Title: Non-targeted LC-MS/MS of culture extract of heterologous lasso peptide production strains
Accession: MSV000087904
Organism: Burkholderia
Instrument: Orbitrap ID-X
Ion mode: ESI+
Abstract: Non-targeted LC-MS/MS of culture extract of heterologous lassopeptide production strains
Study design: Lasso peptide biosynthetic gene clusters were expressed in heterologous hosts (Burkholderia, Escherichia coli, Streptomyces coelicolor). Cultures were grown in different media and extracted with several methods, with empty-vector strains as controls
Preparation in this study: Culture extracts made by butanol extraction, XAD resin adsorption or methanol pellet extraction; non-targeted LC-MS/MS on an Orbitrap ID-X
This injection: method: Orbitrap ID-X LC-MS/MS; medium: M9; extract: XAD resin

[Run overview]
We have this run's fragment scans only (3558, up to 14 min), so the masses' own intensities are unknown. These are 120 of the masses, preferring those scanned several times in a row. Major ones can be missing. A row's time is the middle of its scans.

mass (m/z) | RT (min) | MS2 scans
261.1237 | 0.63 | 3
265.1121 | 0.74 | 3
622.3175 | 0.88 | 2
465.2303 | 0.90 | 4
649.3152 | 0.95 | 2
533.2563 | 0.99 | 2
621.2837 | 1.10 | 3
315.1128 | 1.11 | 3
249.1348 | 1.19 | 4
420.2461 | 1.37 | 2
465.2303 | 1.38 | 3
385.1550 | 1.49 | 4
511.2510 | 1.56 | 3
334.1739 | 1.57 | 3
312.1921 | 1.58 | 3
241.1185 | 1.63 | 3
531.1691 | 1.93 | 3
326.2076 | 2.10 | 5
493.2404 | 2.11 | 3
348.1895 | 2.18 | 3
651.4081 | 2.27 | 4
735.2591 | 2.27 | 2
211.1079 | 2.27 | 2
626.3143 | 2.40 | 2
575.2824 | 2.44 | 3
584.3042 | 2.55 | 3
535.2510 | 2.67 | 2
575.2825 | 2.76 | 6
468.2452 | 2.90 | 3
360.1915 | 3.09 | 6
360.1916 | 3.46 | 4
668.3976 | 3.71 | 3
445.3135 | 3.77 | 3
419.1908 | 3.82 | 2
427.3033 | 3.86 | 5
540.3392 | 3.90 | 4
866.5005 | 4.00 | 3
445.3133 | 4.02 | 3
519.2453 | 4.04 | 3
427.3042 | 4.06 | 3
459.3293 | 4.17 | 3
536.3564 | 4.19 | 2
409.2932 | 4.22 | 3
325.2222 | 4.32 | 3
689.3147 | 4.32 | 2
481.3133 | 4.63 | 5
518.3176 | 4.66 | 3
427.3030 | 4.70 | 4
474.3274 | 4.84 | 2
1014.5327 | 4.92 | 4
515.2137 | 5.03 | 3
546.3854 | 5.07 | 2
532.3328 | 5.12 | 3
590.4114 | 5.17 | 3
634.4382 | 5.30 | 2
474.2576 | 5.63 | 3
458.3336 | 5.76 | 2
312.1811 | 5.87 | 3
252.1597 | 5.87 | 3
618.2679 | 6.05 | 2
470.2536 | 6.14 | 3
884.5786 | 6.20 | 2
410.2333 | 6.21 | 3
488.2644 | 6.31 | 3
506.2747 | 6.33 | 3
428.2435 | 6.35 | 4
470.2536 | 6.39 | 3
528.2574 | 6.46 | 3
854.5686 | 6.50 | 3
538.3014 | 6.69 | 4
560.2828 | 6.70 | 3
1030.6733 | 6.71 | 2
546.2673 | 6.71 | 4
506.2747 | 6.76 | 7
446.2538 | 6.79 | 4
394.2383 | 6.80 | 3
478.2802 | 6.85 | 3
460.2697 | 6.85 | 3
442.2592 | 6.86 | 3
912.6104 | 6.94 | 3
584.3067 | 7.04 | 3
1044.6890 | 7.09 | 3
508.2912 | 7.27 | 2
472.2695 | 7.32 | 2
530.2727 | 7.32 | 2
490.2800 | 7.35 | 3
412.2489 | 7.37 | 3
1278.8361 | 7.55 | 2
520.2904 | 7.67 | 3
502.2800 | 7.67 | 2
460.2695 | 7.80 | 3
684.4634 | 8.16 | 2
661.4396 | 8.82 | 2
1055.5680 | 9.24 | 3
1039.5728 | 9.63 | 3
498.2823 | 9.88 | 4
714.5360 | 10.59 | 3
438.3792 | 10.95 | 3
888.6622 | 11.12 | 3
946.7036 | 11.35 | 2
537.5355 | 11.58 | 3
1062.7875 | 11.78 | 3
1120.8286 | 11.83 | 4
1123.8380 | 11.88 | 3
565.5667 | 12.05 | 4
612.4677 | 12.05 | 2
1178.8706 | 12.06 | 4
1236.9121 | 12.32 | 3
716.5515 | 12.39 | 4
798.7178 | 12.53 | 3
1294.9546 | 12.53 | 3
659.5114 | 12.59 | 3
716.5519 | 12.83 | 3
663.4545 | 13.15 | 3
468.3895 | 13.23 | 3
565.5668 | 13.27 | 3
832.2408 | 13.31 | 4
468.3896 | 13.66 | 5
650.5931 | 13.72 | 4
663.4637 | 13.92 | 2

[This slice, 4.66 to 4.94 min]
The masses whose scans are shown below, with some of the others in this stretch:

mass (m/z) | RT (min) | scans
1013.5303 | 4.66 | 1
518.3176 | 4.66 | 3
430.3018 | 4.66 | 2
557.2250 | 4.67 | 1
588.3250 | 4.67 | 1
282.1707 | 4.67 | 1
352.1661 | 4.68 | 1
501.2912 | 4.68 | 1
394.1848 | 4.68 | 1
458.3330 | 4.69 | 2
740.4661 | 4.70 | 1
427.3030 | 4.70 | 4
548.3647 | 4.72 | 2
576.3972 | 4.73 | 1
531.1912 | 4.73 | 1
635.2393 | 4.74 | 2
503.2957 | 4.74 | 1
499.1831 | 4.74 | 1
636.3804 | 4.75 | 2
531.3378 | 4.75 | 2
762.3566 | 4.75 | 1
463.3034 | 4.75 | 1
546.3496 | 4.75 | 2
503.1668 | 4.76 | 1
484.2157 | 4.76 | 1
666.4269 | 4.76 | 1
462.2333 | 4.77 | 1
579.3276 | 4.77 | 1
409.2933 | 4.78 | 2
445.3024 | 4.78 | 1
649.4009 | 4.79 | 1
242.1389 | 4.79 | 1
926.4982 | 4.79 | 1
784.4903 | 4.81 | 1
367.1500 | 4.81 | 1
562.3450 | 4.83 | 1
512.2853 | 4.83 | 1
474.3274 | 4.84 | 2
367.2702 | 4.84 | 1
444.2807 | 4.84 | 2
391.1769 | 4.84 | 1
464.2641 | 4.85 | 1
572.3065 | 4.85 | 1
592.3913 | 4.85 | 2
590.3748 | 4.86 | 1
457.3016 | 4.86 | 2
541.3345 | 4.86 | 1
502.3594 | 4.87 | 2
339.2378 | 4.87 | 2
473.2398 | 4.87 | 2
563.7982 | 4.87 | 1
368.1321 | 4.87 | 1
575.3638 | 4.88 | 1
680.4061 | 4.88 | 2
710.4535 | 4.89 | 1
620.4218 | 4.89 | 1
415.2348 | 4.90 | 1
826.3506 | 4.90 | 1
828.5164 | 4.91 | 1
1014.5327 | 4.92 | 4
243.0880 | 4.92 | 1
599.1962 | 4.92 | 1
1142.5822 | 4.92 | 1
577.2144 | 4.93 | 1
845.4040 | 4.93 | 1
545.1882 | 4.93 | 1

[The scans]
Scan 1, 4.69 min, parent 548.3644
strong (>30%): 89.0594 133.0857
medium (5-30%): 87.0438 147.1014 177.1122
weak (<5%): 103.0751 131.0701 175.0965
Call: Likely formula C24H50O12 ([M+NH4]+, ion C24H54NO12+). Likely class: Organooxygen compounds.
Structure candidates for C24H50O12 [M+NH4]+, most likely first: CCOCCOCCOCCOCCOCCOCCOCCOCCOCCOCCOCCO (in silico) 0.13 | something else 0.87
Fragment ions: 177.1122 C8H17O4+ | 147.1014 C7H15O3+ | 131.0701 C6H11O3+ | 89.0594 C4H9O2+ | 87.0438 C4H7O2+

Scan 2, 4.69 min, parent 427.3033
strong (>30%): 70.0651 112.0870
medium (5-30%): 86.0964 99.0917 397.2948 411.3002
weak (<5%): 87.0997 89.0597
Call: Tentatively leupeptin, CC(=O)NC(CC(C)C)C(=O)NC(CC(C)C)C(=O)NC(C=O)CCCNC(=N)N or a related isomer (C20H38N6O4, [M+H]+). Likely class: Carboxylic acids and derivatives. A better scan would help confirm this.
Fragment ions: 112.0870 C5H10N3+ | 99.0917 C5H11N2+ | 86.0964 C5H12N+ | 70.0651 C4H8N+

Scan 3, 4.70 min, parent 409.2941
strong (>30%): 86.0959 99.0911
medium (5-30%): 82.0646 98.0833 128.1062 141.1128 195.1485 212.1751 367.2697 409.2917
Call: Appears at about the same time as scan 2, and together they fit one molecule, C20H38N6O4, as [M+H]+ there and [M+H-H2O]+ here. So this ion is probably C20H37N6O3+.
Fragment ions: 409.2917 C20H37N6O3+ (precursor) | 367.2697 C19H35N4O3+ (loss of CH2N2) | 212.1751 C11H22N3O+ (loss of C9H15N3O2) | 195.1485 C11H19N2O+ | 141.1128 C6H13N4+ | 128.1062 C7H14NO+ | 99.0911 C5H11N2+ | 86.0959 C5H12N+ | 82.0646 C5H8N+

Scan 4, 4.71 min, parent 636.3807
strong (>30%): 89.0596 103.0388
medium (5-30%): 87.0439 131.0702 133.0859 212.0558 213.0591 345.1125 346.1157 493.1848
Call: Tentatively COC(=O)COCCOCCOCCOCCOCCOCCOCCOCCOCCOCCOCCOCCO or a related isomer (C27H54O15, [M+NH4]+). Likely class: Carboxylic acids and derivatives.
Structure candidates for C27H54O15 [M+NH4]+, most likely first: COC(=O)COCCOCCOCCOCCOCCOCCOCCOCCOCCOCCOCCOCCO 0.43 | O=C(O)CCOCCOCCOCCOCCOCCOCCOCCOCCOCCOCCOCCOCCO 0.13 | something else 0.44
Fragment ions: 212.0558 C9H10NO5+ | 131.0702 C6H11O3+ | 103.0388 C4H7O3+ | 89.0596 C4H9O2+ | 87.0439 C4H7O2+

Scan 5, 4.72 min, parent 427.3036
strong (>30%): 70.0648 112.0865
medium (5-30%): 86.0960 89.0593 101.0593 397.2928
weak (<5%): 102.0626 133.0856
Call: Tentatively leupeptin, CC(=O)NC(CC(C)C)C(=O)NC(CC(C)C)C(=O)NC(C=O)CCCNC(=N)N or a related isomer (C20H38N6O4, [M+H]+). Likely class: Carboxylic acids and derivatives. A better scan would help confirm this.
Fragment ions: 397.2928 C19H37N6O3+ (loss of CH2O) | 112.0865 C5H10N3+ | 101.0593 C5H9O2+ | 86.0960 C5H12N+ | 70.0648 C4H8N+

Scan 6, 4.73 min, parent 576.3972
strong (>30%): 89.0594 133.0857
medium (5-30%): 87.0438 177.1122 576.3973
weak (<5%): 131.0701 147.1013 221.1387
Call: Likely formula C26H54O12 ([M+NH4]+, ion C26H58NO12+). Likely class: Organooxygen compounds.
Structure candidates for C26H54O12 [M+NH4]+, most likely first: COCCOCCOCCOCCOCCOCCOCCOCCOCCOCCOCCOC(C)C 0.21 | CCCOCCOCCOCCOCCOCCOCCOCCOCCOCCOCCOCCOC 0.09 | CCCOCCOCCOCCOCC(COCCOCCOCCOC)OCCOCCOCCOC 0.04 | something else 0.66
Fragment ions: 576.3973 C26H58NO12+ (precursor) | 221.1387 C10H21O5+ | 177.1122 C8H17O4+ | 131.0701 C6H11O3+ | 89.0594 C4H9O2+ | 87.0438 C4H7O2+

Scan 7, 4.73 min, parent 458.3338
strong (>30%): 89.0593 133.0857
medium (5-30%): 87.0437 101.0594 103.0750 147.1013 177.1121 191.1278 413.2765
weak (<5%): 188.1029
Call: Likely formula C21H44O9 ([M+NH4]+, ion C21H48NO9+). Likely class: Organooxygen compounds.
Fragment ions: 191.1278 C9H19O4+ | 177.1121 C8H17O4+ | 147.1013 C7H15O3+ | 103.0750 C5H11O2+ | 101.0594 C5H9O2+ | 89.0593 C4H9O2+ | 87.0437 C4H7O2+

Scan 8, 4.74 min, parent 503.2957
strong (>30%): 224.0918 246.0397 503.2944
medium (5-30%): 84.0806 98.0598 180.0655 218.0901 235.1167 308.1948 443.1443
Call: Likely formula C23H40N6O5 ([M+Na]+, ion C23H40N6NaO5+). A better scan would help confirm this.
Fragment ions: 503.2944 C23H40N6NaO5+ (precursor) | 308.1948 C14H27N3NaO3+ (loss of C9H13N3O2) | 246.0397 C12H8NO5+ | 235.1167 C9H16N4NaO2+ | 224.0918 C11H14NO4+ | 218.0901 C9H13N3NaO2+ | 180.0655 C9H10NO3+ | 98.0598 C5H8NO+ | 84.0806 C5H10N+

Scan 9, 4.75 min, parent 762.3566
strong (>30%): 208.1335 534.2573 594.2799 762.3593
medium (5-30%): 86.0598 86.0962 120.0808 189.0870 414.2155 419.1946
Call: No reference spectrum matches. No confident formula. By mass alone: 120.0808 C8H10N+, 86.0962 C5H12N+, 86.0598 C4H8NO+.

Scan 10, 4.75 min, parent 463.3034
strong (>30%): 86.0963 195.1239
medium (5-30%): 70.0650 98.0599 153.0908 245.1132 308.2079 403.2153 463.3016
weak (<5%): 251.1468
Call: Best ion formula, uncertain: C23H39N6O4+.
Fragment ions: 463.3016 C23H39N6O4+ (precursor) | 308.2079 C15H26N5O2+ (loss of C8H13NO2) | 251.1468 C7H19N6O4+ | 195.1239 C9H15N4O+ | 153.0908 C9H13O2+ | 98.0599 C5H8NO+ | 86.0963 C5H12N+ | 70.0650 C4H8N+

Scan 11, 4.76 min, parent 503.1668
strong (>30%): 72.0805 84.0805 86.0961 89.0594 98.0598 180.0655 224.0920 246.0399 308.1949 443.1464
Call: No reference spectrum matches. No confident formula. By mass alone: 98.0598 C5H8NO+, 89.0594 C4H9O2+, 86.0961 C5H12N+, 84.0805 C5H10N+, 72.0805 C4H10N+.

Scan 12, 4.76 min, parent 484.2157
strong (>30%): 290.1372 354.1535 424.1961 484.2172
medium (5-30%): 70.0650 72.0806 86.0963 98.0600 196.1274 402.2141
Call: Composition C21H35NNaO10+; not identified further. Another ion of the same compound would help confirm this.
Fragment ions: 484.2172 C21H35NNaO10+ (precursor) | 424.1961 C21H30NO8+ | 354.1535 C17H24NO7+ | 98.0600 C5H8NO+ | 86.0963 C5H12N+ | 72.0806 C4H10N+ | 70.0650 C4H8N+

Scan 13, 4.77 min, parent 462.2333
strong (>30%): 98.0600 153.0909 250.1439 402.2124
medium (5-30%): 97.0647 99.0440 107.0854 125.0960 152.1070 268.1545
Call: Composition C21H36NO10+; not identified further.
Fragment ions: 402.2124 C19H32NO8+ (loss of C2H4O2) | 268.1545 C14H22NO4+ (loss of C7H14O6) | 250.1439 C14H20NO3+ | 153.0909 C9H13O2+ | 152.1070 C9H14NO+ | 125.0960 C8H13O+ | 107.0854 C8H11+ | 99.0440 C5H7O2+ | 98.0600 C5H8NO+ | 97.0647 C6H9O+

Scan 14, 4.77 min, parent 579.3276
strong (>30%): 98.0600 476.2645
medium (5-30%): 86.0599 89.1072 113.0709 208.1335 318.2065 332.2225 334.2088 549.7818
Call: Best ion formula, uncertain: C30H47N2O9+.
Fragment ions: 476.2645 C26H38NO7+ (loss of C4H9NO2) | 332.2225 C20H30NO3+ | 318.2065 C19H28NO3+ | 208.1335 C12H18NO2+ | 113.0709 C5H9N2O+ | 98.0600 C5H8NO+ | 89.1072 C4H13N2+ | 86.0599 C4H8NO+

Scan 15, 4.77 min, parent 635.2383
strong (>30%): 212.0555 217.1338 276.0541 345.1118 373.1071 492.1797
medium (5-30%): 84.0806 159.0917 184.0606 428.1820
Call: Likely formula C29H38N4O10S ([M+H]+, ion C29H39N4O10S+).
Fragment ions: 492.1797 C23H30N3O7S+ (loss of C6H9NO3) | 373.1071 C15H21N2O7S+ | 276.0541 C10H14NO6S+ | 217.1338 C13H17N2O+ | 212.0555 C9H10NO5+ | 184.0606 C8H10NO4+ | 159.0917 C10H11N2+ | 84.0806 C5H10N+

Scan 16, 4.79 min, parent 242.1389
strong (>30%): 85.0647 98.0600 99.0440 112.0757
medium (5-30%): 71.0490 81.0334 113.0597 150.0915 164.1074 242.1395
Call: Likely formula C12H19NO4 ([M+H]+, ion C12H20NO4+).
Fragment ions: 242.1395 C12H20NO4+ (precursor) | 164.1074 C10H14NO+ (loss of C2H6O3) | 150.0915 C9H12NO+ (loss of C3H8O3) | 113.0597 C6H9O2+ (loss of C6H11NO2) | 112.0757 C6H10NO+ (loss of C6H10O3) | 99.0440 C5H7O2+ (loss of C7H13NO2) | 98.0600 C5H8NO+ (loss of C7H12O3) | 85.0647 C5H9O+ (loss of C7H11NO3) | 81.0334 C5H5O+ (loss of C7H15NO3) | 71.0490 C4H7O+ (loss of C8H13NO3)

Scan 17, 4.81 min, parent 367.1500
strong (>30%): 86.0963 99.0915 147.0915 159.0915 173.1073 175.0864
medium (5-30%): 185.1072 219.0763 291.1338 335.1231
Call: Best ion formula, uncertain: C17H23N2O7+.
Fragment ions: 335.1231 C16H19N2O6+ (loss of CH4O) | 291.1338 C15H19N2O4+ (loss of C2H4O3) | 219.0763 C11H11N2O3+ (loss of C6H12O4) | 185.1072 C12H13N2+ (loss of C5H10O7) | 175.0864 C10H11N2O+ (loss of C7H12O6) | 173.1073 C11H13N2+ (loss of C6H10O7) | 159.0915 C10H11N2+ | 147.0915 C9H11N2+ | 99.0915 C5H11N2+ | 86.0963 C5H12N+

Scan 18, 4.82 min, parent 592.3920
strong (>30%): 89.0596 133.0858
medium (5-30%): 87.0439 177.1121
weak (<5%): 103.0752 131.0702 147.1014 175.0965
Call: Likely formula C26H54O13 ([M+NH4]+, ion C26H58NO13+). Likely class: Organooxygen compounds.
Structure candidates for C26H54O13 [M+NH4]+, most likely first: CCOCCOCCOCCOCCOCCOCCOCCOCCOCCOCCOCCOCCO 0.43 | OCCOCCOCCOCCOCCOCCCCOCCOCCOCCOCCOCCOCCO 0.05 | something else 0.52
Fragment ions: 177.1121 C8H17O4+ | 147.1014 C7H15O3+ | 131.0702 C6H11O3+ | 89.0596 C4H9O2+ | 87.0439 C4H7O2+

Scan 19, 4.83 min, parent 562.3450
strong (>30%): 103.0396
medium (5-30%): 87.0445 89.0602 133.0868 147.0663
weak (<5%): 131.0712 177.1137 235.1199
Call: Likely formula C24H48O13 ([M+NH4]+, ion C24H52NO13+). Likely class: Carboxylic acids and derivatives.
Structure candidates for C24H48O13 [M+NH4]+, most likely first: CCOC(=O)COCCOCCOCCOCCOCCOCCOCCOCCOCCOCCO (in silico) 0.19 | COC(=O)CCOCCOCCOCCOCCOCCOCCOCCOCCOCCOCCO 0.03 | something else 0.78
Fragment ions: 103.0396 C4H7O3+ | 89.0602 C4H9O2+ | 87.0445 C4H7O2+

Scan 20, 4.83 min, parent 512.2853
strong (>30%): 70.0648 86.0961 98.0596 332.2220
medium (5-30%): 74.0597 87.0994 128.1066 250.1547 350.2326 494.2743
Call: Composition C26H42NO9+; not identified further.
Fragment ions: 494.2743 C26H40NO8+ (loss of H2O) | 350.2326 C20H32NO4+ (loss of C6H10O5) | 332.2220 C20H30NO3+ (loss of C6H12O6) | 128.1066 C7H14NO+ | 98.0596 C5H8NO+ | 86.0961 C5H12N+ | 74.0597 C3H8NO+ | 70.0648 C4H8N+

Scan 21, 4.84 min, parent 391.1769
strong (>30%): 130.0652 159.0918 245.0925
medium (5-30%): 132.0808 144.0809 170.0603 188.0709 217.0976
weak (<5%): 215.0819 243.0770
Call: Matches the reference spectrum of H-trp-trp-oh. Formula C22H22N4O3, ion [M+H]+, structure NC(Cc1c[nH]c2ccccc12)C(=O)NC(Cc1c[nH]c2ccccc12)C(=O)O. Compound class: Organic acids and derivatives / Carboxylic acids and derivatives.
Fragment ions: 245.0925 C13H13N2O3+ (loss of C9H10N2) | 243.0770 C13H11N2O3+ (loss of C9H12N2) | 217.0976 C12H13N2O2+ (loss of C10H10N2O) | 215.0819 C12H11N2O2+ (loss of C10H12N2O) | 188.0709 C11H10NO2+ from *C(Cc1c[nH]c2ccccc12)C(=O)O | 170.0603 C11H8NO+ | 159.0918 C10H11N2+ tryptophan immonium | 144.0809 C10H10N+ | 132.0808 C9H10N+ from *Cc1c[nH]c2ccccc12 | 130.0652 C9H8N+ indolylmethyl (quinolinium)

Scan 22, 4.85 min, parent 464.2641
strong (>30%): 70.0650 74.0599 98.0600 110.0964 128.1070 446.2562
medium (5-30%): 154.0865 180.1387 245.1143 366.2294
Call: Composition C25H38NO7+; not identified further.
Fragment ions: 180.1387 C11H18NO+ | 154.0865 C8H12NO2+ | 128.1070 C7H14NO+ | 110.0964 C7H12N+ | 98.0600 C5H8NO+ | 74.0599 C3H8NO+ | 70.0650 C4H8N+

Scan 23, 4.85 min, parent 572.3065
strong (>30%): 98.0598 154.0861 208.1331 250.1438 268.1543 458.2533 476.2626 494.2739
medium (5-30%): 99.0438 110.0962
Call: Composition C28H46NO11+; not identified further.
Fragment ions: 494.2739 C26H40NO8+ (loss of C2H6O3) | 476.2626 C26H38NO7+ | 458.2533 C26H36NO6+ | 268.1543 C14H22NO4+ | 250.1438 C14H20NO3+ | 208.1331 C12H18NO2+ | 154.0861 C8H12NO2+ | 110.0962 C7H12N+ | 99.0438 C5H7O2+ | 98.0598 C5H8NO+

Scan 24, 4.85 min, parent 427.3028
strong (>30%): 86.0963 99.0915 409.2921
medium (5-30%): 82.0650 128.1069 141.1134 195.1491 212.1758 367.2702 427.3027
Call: leupeptin, C20H38N6O4, [M+H]+, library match (level 2). SMILES N(C(=O)C(CC(C)C)NC(=O)C(CC(C)C)NC(C)=O)C(C=O)CCCN=C(N)N Stereochemistry is not determined. Belongs to Organic acids and derivatives > Carboxylic acids and derivatives.
Fragment ions: 427.3027 C20H39N6O4+ (precursor) | 409.2921 C20H37N6O3+ (loss of H2O) | 367.2702 C19H35N4O3+ (loss of CH4N2O) | 212.1758 C11H22N3O+ | 195.1491 C11H19N2O+ | 141.1134 C6H13N4+ | 128.1069 C7H14NO+ | 99.0915 C5H11N2+ | 86.0963 C5H12N+ | 82.0650 C5H8N+

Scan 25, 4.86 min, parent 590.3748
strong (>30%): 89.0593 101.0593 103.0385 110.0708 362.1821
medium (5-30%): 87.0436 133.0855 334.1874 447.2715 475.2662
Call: Composition C26H56NO13+; not identified further. A better scan would help confirm this.

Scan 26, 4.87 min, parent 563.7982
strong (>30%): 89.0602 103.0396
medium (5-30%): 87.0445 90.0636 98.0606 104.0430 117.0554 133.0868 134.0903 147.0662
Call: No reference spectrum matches. No confident formula. By mass alone: 147.0662 C7H7N4+, 87.0445 C4H7O2+.

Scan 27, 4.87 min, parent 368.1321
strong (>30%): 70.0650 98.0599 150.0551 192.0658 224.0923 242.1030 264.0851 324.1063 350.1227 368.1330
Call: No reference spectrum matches. No confident formula. By mass alone: 98.0599 C5H8NO+, 70.0650 C4H8N+.

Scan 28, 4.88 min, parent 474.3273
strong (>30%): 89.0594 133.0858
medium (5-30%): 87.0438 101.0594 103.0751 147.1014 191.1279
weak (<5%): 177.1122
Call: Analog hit: undecaethylene glycol | OCCOCCOCCOCCOCCOCCOCCOCCOCCOCCOCCO | [M+NH4]+ | delta -46.0055 | -CH2O2. That gives C21H44O10 ([M+NH4]+). The formula is firmer than the structure.
Fragment ions: 177.1122 C8H17O4+ | 89.0594 C4H9O2+ | 87.0438 C4H7O2+

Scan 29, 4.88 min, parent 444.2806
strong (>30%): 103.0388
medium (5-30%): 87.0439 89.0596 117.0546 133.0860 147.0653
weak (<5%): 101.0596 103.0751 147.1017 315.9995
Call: Likely formula C19H38O10 ([M+NH4]+, ion C19H42NO10+). Likely class: Carboxylic acids and derivatives.
Structure candidates for C19H38O10 [M+NH4]+, most likely first: CCOC(=O)COCCOCCOCCOCCOCCOCCOCCOC 0.27 | CCOCCOCCOCCOCCOCCOCCOCCOCC(=O)OC 0.04 | something else 0.69
Fragment ions: 147.1017 C7H15O3+ | 147.0653 C6H11O4+ | 117.0546 C5H9O3+ | 103.0751 C5H11O2+ | 103.0388 C4H7O3+ | 89.0596 C4H9O2+ | 87.0439 C4H7O2+

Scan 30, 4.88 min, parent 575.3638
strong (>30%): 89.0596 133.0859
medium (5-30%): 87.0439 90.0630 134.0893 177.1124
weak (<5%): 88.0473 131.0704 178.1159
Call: Appears at about the same time as scan 18, and together they fit one molecule, C26H54O13, as [M+NH4]+ there and [M+H]+ here. Tentatively OCCOCCOCCOCCOCCOCCCCOCCOCCOCCOCCOCCOCCO or a related isomer (C26H54O13, [M+H]+). Likely class: Organooxygen compounds.
Fragment ions: 177.1124 C8H17O4+ | 89.0596 C4H9O2+ | 87.0439 C4H7O2+

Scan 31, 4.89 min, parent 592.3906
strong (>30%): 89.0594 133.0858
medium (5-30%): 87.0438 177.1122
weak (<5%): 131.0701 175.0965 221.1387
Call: Comes out with scan 30, and the two masses fit one molecule, C26H54O13, as [M+H]+ there and [M+NH4]+ here. That would make the ion C26H58NO13+.
Structure candidates for C26H54O13 [M+NH4]+, most likely first: CCOCCOCCOCCOCCOCCOCCOCCOCCOCCOCCOCCOCCO 0.43 | OCCOCCOCCOCCOCCOCCCCOCCOCCOCCOCCOCCOCCO 0.05 | something else 0.52
Fragment ions: 177.1122 C8H17O4+ | 131.0701 C6H11O3+ | 89.0594 C4H9O2+ | 87.0438 C4H7O2+

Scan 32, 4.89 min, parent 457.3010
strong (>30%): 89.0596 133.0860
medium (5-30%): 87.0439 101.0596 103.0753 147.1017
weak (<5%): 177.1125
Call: Comes out with scan 28, and together they fit one molecule, C21H44O10, as [M+NH4]+ there and [M+H]+ here. So this ion is probably C21H45O10+.
Fragment ions: 177.1125 C8H17O4+ | 147.1017 C7H15O3+ | 103.0753 C5H11O2+ | 101.0596 C5H9O2+ | 89.0596 C4H9O2+ | 87.0439 C4H7O2+

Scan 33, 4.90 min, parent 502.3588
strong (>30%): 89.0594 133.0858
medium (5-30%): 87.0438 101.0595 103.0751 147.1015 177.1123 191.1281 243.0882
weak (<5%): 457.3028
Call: Likely formula C23H48O10 ([M+NH4]+, ion C23H52NO10+). Likely class: Organooxygen compounds.
Fragment ions: 191.1281 C9H19O4+ | 177.1123 C8H17O4+ | 147.1015 C7H15O3+ | 103.0751 C5H11O2+ | 101.0595 C5H9O2+ | 89.0594 C4H9O2+ | 87.0438 C4H7O2+

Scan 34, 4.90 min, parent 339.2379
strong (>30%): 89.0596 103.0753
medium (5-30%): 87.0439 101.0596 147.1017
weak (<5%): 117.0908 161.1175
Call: Likely formula C16H34O7 ([M+H]+, ion C16H35O7+).
Fragment ions: 161.1175 C8H17O3+ (loss of C8H18O4) | 147.1017 C7H15O3+ (loss of C9H20O4) | 103.0753 C5H11O2+ | 101.0596 C5H9O2+ | 89.0596 C4H9O2+ | 87.0439 C4H7O2+

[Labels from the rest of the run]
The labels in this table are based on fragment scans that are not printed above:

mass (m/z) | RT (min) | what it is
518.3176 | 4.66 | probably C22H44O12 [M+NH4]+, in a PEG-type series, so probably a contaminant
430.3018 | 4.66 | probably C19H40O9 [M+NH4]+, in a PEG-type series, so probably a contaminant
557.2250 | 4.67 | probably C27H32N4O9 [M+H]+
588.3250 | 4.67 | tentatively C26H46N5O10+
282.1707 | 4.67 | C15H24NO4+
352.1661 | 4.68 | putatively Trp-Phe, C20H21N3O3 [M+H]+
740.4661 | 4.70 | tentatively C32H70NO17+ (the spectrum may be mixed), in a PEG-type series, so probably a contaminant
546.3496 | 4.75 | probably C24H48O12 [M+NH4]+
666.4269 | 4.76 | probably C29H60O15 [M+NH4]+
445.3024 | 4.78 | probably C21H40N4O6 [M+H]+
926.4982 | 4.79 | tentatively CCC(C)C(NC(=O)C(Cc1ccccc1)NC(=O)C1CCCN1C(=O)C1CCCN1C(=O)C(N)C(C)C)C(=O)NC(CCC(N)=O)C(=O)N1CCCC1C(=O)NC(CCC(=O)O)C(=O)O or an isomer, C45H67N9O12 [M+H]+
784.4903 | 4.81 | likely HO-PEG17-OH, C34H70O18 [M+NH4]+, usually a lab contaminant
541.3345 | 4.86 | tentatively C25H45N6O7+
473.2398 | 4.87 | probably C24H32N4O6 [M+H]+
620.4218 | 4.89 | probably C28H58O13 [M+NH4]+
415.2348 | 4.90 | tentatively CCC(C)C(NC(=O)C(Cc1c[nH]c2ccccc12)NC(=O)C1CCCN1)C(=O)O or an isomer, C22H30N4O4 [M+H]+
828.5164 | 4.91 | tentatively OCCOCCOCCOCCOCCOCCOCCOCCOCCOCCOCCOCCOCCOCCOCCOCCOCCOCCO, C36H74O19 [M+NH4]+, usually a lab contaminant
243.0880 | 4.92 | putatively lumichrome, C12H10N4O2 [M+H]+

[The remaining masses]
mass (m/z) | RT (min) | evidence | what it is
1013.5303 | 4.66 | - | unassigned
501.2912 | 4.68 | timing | probably [M+H]+ of the molecule that gives 518.3176 (C22H44O12), in a PEG-type series, so probably a contaminant
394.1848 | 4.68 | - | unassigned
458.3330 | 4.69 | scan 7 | probably C21H44O9 [M+NH4]+, in a PEG-type series, so probably a contaminant
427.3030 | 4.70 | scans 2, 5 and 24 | putatively leupeptin or an isomer, C20H38N6O4 [M+H]+
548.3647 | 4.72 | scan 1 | probably C24H50O12 [M+NH4]+, in a PEG-type series, so probably a contaminant
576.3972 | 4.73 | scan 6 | probably C26H54O12 [M+NH4]+
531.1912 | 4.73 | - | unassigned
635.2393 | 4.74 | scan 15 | probably C29H38N4O10S [M+H]+
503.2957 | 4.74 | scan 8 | probably C23H40N6O5 [M+Na]+
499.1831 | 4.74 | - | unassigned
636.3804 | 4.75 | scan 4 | tentatively COC(=O)COCCOCCOCCOCCOCCOCCOCCOCCOCCOCCOCCOCCO or an isomer, C27H54O15 [M+NH4]+, usually a lab contaminant
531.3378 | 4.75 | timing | probably [M+H]+ of the molecule that gives 548.3647 (C24H50O12), in a PEG-type series, so probably a contaminant
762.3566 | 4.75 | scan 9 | unassigned
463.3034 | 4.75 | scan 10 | tentatively C23H39N6O4+
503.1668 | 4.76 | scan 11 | unassigned
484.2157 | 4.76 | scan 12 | probably C21H35NNaO10+
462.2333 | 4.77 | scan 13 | C21H36NO10+
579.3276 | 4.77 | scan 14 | tentatively C30H47N2O9+
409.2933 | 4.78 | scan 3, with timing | probably [M+H-H2O]+ of the molecule that gives 427.3030 (putatively leupeptin or an isomer)
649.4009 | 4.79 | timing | probably [M+H]+ of the molecule that gives 666.4269 (C29H60O15)
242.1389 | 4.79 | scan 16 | probably C12H19NO4 [M+H]+
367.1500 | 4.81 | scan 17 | tentatively C17H23N2O7+
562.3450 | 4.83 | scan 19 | probably C24H48O13 [M+NH4]+, in a PEG-type series, so probably a contaminant
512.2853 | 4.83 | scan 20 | C26H42NO9+
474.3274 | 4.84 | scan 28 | probably C21H44O10 [M+NH4]+, in a PEG-type series, so probably a contaminant
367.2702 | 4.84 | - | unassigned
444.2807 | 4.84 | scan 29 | probably C19H38O10 [M+NH4]+
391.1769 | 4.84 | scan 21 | putatively H-trp-trp-oh, C22H22N4O3 [M+H]+
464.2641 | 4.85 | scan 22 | C25H38NO7+
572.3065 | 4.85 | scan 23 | C28H46NO11+
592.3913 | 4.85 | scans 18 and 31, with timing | probably [M+NH4]+ of the molecule that gives 575.3638 (tentatively OCCOCCOCCOCCOCCOCCCCOCCOCCOCCOCCOCCOCCO or an isomer), usually a lab contaminant
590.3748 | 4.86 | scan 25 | probably C26H56NO13+
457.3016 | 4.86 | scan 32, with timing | probably [M+H]+ of the molecule that gives 474.3274 (C21H44O10), in a PEG-type series, so probably a contaminant
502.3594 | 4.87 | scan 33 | probably C23H48O10 [M+NH4]+, in a PEG-type series, so probably a contaminant
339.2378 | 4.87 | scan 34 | probably C16H34O7 [M+H]+, in a PEG-type series, so probably a contaminant
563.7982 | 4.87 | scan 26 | unassigned
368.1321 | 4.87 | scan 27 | unassigned
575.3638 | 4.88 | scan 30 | tentatively OCCOCCOCCOCCOCCOCCCCOCCOCCOCCOCCOCCOCCO or an isomer, C26H54O13 [M+H]+, usually a lab contaminant
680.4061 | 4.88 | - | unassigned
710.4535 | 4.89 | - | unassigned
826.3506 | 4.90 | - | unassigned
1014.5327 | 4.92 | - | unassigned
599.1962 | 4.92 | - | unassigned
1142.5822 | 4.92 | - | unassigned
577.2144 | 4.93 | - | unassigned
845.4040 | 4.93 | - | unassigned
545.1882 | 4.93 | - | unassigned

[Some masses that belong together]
- At 4.66 min, 2 masses probably come from one molecule, C22H44O12, in a PEG-type series, so probably a contaminant: 518.3176 [M+NH4]+ and 501.2912 [M+H]+.
- At 4.70 min, 2 masses probably come from one molecule, putatively leupeptin or an isomer (C20H38N6O4): 427.3030 [M+H]+ and 409.2933 [M+H-H2O]+.
- At 4.72 min, 2 masses probably come from one molecule, C24H50O12, in a PEG-type series, so probably a contaminant: 548.3647 [M+NH4]+ and 531.3378 [M+H]+.
- At 4.76 min, 2 masses probably come from one molecule, C29H60O15: 666.4269 [M+NH4]+ and 649.4009 [M+H]+.
- At 4.84 min, 2 masses probably come from one molecule, C21H44O10, in a PEG-type series, so probably a contaminant: 474.3274 [M+NH4]+ and 457.3016 [M+H]+.
- At 4.88 min, 2 masses probably come from one molecule, tentatively OCCOCCOCCOCCOCCOCCCCOCCOCCOCCOCCOCCOCCO or an isomer (C26H54O13), usually a lab contaminant: 575.3638 [M+H]+ and 592.3913 [M+NH4]+.